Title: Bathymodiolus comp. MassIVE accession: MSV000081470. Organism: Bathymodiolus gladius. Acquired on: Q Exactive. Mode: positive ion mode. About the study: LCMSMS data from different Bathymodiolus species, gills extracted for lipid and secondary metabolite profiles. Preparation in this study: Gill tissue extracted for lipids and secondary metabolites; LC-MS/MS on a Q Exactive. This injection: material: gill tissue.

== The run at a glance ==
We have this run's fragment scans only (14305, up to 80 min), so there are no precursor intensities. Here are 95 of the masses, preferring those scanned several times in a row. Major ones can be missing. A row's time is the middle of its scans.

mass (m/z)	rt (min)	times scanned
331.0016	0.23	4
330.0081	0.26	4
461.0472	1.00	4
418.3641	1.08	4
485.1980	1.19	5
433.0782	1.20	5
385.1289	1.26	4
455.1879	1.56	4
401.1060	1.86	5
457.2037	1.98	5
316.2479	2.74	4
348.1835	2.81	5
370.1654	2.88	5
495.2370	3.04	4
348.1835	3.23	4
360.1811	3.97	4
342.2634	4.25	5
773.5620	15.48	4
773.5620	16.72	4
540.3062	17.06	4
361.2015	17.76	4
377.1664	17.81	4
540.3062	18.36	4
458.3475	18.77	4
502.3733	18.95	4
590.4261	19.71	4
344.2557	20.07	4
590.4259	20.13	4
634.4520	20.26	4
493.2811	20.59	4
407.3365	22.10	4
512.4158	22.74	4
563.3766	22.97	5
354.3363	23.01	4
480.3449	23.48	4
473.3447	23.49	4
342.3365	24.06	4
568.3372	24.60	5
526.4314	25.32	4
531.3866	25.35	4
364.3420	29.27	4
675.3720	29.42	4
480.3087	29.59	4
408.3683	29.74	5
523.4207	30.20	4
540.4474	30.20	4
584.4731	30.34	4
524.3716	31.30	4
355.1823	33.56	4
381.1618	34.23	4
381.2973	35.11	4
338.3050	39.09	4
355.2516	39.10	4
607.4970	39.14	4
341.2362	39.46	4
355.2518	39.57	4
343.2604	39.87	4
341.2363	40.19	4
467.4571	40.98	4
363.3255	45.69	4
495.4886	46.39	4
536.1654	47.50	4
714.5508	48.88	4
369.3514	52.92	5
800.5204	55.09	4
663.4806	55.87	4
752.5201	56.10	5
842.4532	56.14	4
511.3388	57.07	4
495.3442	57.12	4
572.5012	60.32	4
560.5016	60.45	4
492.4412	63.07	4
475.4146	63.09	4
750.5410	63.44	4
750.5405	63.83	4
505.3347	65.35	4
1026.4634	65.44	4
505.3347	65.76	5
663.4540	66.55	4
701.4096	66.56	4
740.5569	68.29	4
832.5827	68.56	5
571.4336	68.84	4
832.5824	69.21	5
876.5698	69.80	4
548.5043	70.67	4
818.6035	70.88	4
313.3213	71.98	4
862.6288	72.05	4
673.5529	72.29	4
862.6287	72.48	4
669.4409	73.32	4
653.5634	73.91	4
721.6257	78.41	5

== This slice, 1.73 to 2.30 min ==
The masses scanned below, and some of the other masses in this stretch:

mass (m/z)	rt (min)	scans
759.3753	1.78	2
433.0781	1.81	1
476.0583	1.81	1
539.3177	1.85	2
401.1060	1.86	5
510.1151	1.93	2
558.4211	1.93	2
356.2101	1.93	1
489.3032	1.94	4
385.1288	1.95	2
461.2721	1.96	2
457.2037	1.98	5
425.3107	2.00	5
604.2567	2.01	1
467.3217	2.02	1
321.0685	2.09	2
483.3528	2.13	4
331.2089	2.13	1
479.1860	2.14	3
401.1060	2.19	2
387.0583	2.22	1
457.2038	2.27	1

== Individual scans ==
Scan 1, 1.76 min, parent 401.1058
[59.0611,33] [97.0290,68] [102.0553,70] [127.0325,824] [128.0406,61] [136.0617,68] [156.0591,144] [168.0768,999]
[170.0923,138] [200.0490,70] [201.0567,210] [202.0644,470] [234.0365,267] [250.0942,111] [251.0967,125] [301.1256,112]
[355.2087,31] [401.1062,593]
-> Likely formula C14H20N6O4S2 ([M+H]+, ion C14H21N6O4S2+). Estimated probability 0.93.
Peaks:
  97.0290 = C5H5O2+
  102.0553 = C4H8NO2+
  127.0325 = C5H7N2S+
  156.0591 = C6H10N3S+
  168.0768 = C7H10N3O2+
  170.0923 = C7H12N3O2+
  200.0490 = C7H10N3O2S+
  202.0644 = C7H12N3O2S+
  234.0365 = C7H12N3O2S2+
  251.0967 = C11H15N4OS+
  401.1062 = precursor
Possible structures for C14H20N6O4S2 [M+H]+ (probability):
  ovothiol A disulfide, Cn1cnc(SSc2ncn(C)c2CC(N)C(=O)O)c1CC(N)C(=O)O: 44%
  Cn1cnc(CC(N)C(=O)O)c1SSc1c(CC(N)C(=O)O)ncn1C: 14%
  something else: 42%

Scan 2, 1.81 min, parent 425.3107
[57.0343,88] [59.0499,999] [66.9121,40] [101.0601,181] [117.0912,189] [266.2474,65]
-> [M+H]+ of PPG (7) (C21H44O8); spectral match. CC(O)COC(C)COC(C)COC(C)COC(C)COC(C)COC(C)CO.
Peaks:
  57.0343 = C3H5O+
  59.0499 = C3H7O+
  117.0912 = C6H13O2+

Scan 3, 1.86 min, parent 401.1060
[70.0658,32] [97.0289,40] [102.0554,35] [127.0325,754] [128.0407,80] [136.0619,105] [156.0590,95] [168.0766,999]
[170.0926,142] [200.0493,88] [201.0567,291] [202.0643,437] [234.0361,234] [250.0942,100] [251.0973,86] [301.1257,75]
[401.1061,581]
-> Likely formula C14H20N6O4S2 ([M+H]+, ion C14H21N6O4S2+). Estimated probability 0.93. Likely class: Carboxylic acids and derivatives.
Peaks:
  127.0325 = C5H7N2S+
  136.0619 = C5H6N5+
  156.0590 = C6H10N3S+
  168.0766 = C7H10N3O2+
  170.0926 = C7H12N3O2+
  200.0493 = C7H10N3O2S+
  202.0643 = C7H12N3O2S+
  251.0973 = C11H15N4OS+
  401.1061 = precursor
Possible structures for C14H20N6O4S2 [M+H]+ (probability):
  ovothiol A disulfide, Cn1cnc(SSc2ncn(C)c2CC(N)C(=O)O)c1CC(N)C(=O)O: 44%
  Cn1cnc(CC(N)C(=O)O)c1SSc1c(CC(N)C(=O)O)ncn1C: 14%
  something else: 42%

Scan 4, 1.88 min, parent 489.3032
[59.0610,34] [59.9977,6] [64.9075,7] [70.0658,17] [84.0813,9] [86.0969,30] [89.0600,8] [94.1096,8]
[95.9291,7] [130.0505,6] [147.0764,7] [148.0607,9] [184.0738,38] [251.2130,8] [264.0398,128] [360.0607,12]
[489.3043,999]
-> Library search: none. Formula: undetermined. Fragments with one fitting formula: 148.0607 C5H10NO4+, 89.0600 C4H9O2+, 86.0969 C5H12N+, 84.0813 C5H10N+, 70.0658 C4H8N+, 59.0610 C2H7N2+.

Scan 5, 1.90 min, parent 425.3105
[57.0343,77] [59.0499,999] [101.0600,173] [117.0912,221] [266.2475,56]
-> [M+H]+ of PPG (7) (C21H44O8); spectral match. CC(O)COC(C)COC(C)COC(C)COC(C)COC(C)COC(C)CO.
Peaks:
  57.0343 = C3H5O+
  59.0499 = C3H7O+
  117.0912 = C6H13O2+

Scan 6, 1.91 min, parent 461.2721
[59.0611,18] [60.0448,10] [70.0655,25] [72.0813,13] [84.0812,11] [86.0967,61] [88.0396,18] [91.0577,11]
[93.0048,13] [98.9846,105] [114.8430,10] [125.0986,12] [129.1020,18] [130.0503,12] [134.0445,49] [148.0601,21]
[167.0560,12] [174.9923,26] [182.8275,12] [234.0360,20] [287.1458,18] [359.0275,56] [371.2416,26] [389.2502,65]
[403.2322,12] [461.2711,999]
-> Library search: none. Formula: undetermined. Fragments with one fitting formula: 130.0503 C5H8NO3+, 88.0396 C3H6NO2+, 86.0967 C5H12N+, 84.0812 C5H10N+, 72.0813 C4H10N+, 70.0655 C4H8N+, 60.0448 C2H6NO+, 59.0611 C2H7N2+. Often a marker: 86.0967 (leucine or isoleucine immonium), 70.0655 (proline immonium); isomers are possible.

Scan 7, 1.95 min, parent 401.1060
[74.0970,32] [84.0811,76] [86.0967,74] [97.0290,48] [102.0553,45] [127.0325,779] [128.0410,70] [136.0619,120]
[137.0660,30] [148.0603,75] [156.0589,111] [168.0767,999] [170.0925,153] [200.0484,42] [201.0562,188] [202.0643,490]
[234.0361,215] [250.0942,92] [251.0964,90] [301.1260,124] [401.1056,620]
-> Likely formula C14H20N6O4S2 ([M+H]+, ion C14H21N6O4S2+). Estimated probability 0.93.
Peaks:
  84.0811 = C5H10N+
  86.0967 = C5H12N+
  97.0290 = C5H5O2+
  102.0553 = C4H8NO2+
  127.0325 = C5H7N2S+
  136.0619 = C5H6N5+
  148.0603 = C5H10NO4+
  156.0589 = C6H10N3S+
  168.0767 = C7H10N3O2+
  170.0925 = C7H12N3O2+
  202.0643 = C7H12N3O2S+
  251.0964 = C11H15N4OS+
  401.1056 = precursor
Possible structures for C14H20N6O4S2 [M+H]+ (probability):
  ovothiol A disulfide, Cn1cnc(SSc2ncn(C)c2CC(N)C(=O)O)c1CC(N)C(=O)O: 44%
  Cn1cnc(CC(N)C(=O)O)c1SSc1c(CC(N)C(=O)O)ncn1C: 14%
  something else: 42%

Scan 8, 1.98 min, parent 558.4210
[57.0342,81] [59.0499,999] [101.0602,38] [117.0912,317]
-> PPG (9), CC(O)COC(C)COC(C)COC(C)COC(C)COC(C)COC(C)COC(C)COC(C)CO or a close isomer (C27H56O10, [M+NH4]+). Estimated probability 0.93. Likely class: Organooxygen compounds.
Peaks:
  57.0342 = C3H5O+
  59.0499 = C3H7O+
  117.0912 = C6H13O2+
Possible structures for C27H56O10 [M+NH4]+ (probability):
  PPG (9), CC(O)COC(C)COC(C)COC(C)COC(C)COC(C)COC(C)COC(C)COC(C)CO: 49%
  something else: 51%

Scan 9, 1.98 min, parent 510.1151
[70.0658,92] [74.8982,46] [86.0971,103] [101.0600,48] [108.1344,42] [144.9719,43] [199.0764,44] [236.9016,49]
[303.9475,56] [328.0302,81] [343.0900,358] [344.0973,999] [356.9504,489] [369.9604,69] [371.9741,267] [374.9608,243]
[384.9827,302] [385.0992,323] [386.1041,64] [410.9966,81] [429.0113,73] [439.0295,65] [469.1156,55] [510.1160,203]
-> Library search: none. Formula: undetermined. Fragments with one fitting formula: 86.0971 C5H12N+, 70.0658 C4H8N+.

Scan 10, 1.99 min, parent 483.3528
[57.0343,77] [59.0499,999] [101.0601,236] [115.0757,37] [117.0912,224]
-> Putatively PPG (8) (C24H50O9, [M+H]+): CC(O)COC(C)COC(C)COC(C)COC(C)COC(C)COC(C)COC(C)CO.
Peaks:
  57.0343 = C3H5O+
  59.0499 = C3H7O+
  115.0757 = C6H11O2+
  117.0912 = C6H13O2+

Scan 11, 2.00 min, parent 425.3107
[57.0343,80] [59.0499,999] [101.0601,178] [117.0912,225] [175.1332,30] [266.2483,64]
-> Level 2: PPG (7) | C21H44O8 | [M+H]+ | CC(O)COC(C)COC(C)COC(C)COC(C)COC(C)COC(C)CO.
Peaks:
  57.0343 = C3H5O+
  59.0499 = C3H7O+
  117.0912 = C6H13O2+
  175.1332 = C9H19O3+

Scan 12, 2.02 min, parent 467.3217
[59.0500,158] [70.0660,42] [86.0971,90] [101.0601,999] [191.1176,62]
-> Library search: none. Formula: undetermined. Fragments with one fitting formula: 101.0601 C5H9O2+, 86.0971 C5H12N+.

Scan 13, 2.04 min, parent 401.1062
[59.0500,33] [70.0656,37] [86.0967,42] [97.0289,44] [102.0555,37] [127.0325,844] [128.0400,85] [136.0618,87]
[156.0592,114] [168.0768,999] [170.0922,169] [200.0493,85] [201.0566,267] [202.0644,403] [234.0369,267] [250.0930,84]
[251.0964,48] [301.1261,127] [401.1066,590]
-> Likely formula C14H20N6O4S2 ([M+H]+, ion C14H21N6O4S2+). Estimated probability 0.94. Likely class: Carboxylic acids and derivatives.
Peaks:
  86.0967 = C5H12N+
  97.0289 = C5H5O2+
  127.0325 = C5H7N2S+
  156.0592 = C6H10N3S+
  168.0768 = C7H10N3O2+
  170.0922 = C7H12N3O2+
  200.0493 = C7H10N3O2S+
  202.0644 = C7H12N3O2S+
  234.0369 = C7H12N3O2S2+
  251.0964 = C11H15N4OS+
  401.1066 = precursor
Possible structures for C14H20N6O4S2 [M+H]+ (probability):
  ovothiol A disulfide, Cn1cnc(SSc2ncn(C)c2CC(N)C(=O)O)c1CC(N)C(=O)O: 44%
  Cn1cnc(CC(N)C(=O)O)c1SSc1c(CC(N)C(=O)O)ncn1C: 14%
  something else: 42%

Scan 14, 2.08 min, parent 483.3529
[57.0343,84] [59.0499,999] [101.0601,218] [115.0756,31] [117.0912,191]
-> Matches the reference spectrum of PPG (8). Formula C24H50O9, ion [M+H]+, structure CC(O)COC(C)COC(C)COC(C)COC(C)COC(C)COC(C)COC(C)CO.
Peaks:
  57.0343 = C3H5O+
  59.0499 = C3H7O+
  115.0756 = C6H11O2+
  117.0912 = C6H13O2+

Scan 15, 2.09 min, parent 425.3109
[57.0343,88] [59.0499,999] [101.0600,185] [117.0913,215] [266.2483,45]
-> Level 2: PPG (7) | C21H44O8 | [M+H]+ | CC(O)COC(C)COC(C)COC(C)COC(C)COC(C)COC(C)CO.
Peaks:
  57.0343 = C3H5O+
  59.0499 = C3H7O+
  117.0913 = C6H13O2+

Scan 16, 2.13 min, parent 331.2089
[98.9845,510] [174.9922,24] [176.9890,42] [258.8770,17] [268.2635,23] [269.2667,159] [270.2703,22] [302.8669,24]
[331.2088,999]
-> Likely formula C15H32O6 ([M+Na]+, ion C15H32NaO6+). Another ion of the same compound would help confirm this. Estimated probability 0.91.

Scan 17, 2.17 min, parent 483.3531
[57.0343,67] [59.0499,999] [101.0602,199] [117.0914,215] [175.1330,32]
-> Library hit: PPG (8); C24H50O9; [M+H]+; CC(O)COC(C)COC(C)COC(C)COC(C)COC(C)COC(C)COC(C)CO.
Peaks:
  57.0343 = C3H5O+
  59.0499 = C3H7O+
  117.0914 = C6H13O2+
  175.1330 = C9H19O3+

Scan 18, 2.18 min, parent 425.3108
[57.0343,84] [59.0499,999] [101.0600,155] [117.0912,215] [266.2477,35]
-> Putatively PPG (7) (C21H44O8, [M+H]+): CC(O)COC(C)COC(C)COC(C)COC(C)COC(C)COC(C)CO.
Peaks:
  57.0343 = C3H5O+
  59.0499 = C3H7O+
  117.0912 = C6H13O2+

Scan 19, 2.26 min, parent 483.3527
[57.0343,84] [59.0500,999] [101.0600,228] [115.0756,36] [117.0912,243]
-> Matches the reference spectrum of PPG (8). Formula C24H50O9, ion [M+H]+, structure CC(O)COC(C)COC(C)COC(C)COC(C)COC(C)COC(C)COC(C)CO.
Peaks:
  57.0343 = C3H5O+
  59.0500 = C3H7O+
  115.0756 = C6H11O2+
  117.0912 = C6H13O2+

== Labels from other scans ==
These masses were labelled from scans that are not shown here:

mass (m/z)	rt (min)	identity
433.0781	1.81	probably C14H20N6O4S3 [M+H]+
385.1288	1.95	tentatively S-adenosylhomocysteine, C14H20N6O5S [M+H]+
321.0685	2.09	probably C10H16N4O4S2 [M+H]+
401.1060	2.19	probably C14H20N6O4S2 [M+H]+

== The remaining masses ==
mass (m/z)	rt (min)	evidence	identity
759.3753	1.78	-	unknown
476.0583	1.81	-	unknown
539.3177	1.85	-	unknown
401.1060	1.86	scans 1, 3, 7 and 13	probably C14H20N6O4S2 [M+H]+
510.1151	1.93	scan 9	unknown
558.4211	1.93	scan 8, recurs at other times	PPG (9) or an isomer, C27H56O10 [M+NH4]+, usually a lab contaminant (perhaps background, or a peak's tail)
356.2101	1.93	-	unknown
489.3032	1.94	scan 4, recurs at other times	unknown (perhaps background, or a peak's tail)
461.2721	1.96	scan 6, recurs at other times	unknown (perhaps background, or a peak's tail)
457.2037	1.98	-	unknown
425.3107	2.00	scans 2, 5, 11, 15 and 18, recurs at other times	putatively PPG (7), C21H44O8 [M+H]+, usually a lab contaminant (perhaps background, or a peak's tail)
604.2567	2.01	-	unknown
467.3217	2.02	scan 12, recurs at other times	unknown (perhaps background, or a peak's tail)
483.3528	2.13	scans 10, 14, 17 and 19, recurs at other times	putatively PPG (8), C24H50O9 [M+H]+, usually a lab contaminant (perhaps background, or a peak's tail)
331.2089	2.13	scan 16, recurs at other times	probably C15H32O6 [M+Na]+ (perhaps background, or a peak's tail)
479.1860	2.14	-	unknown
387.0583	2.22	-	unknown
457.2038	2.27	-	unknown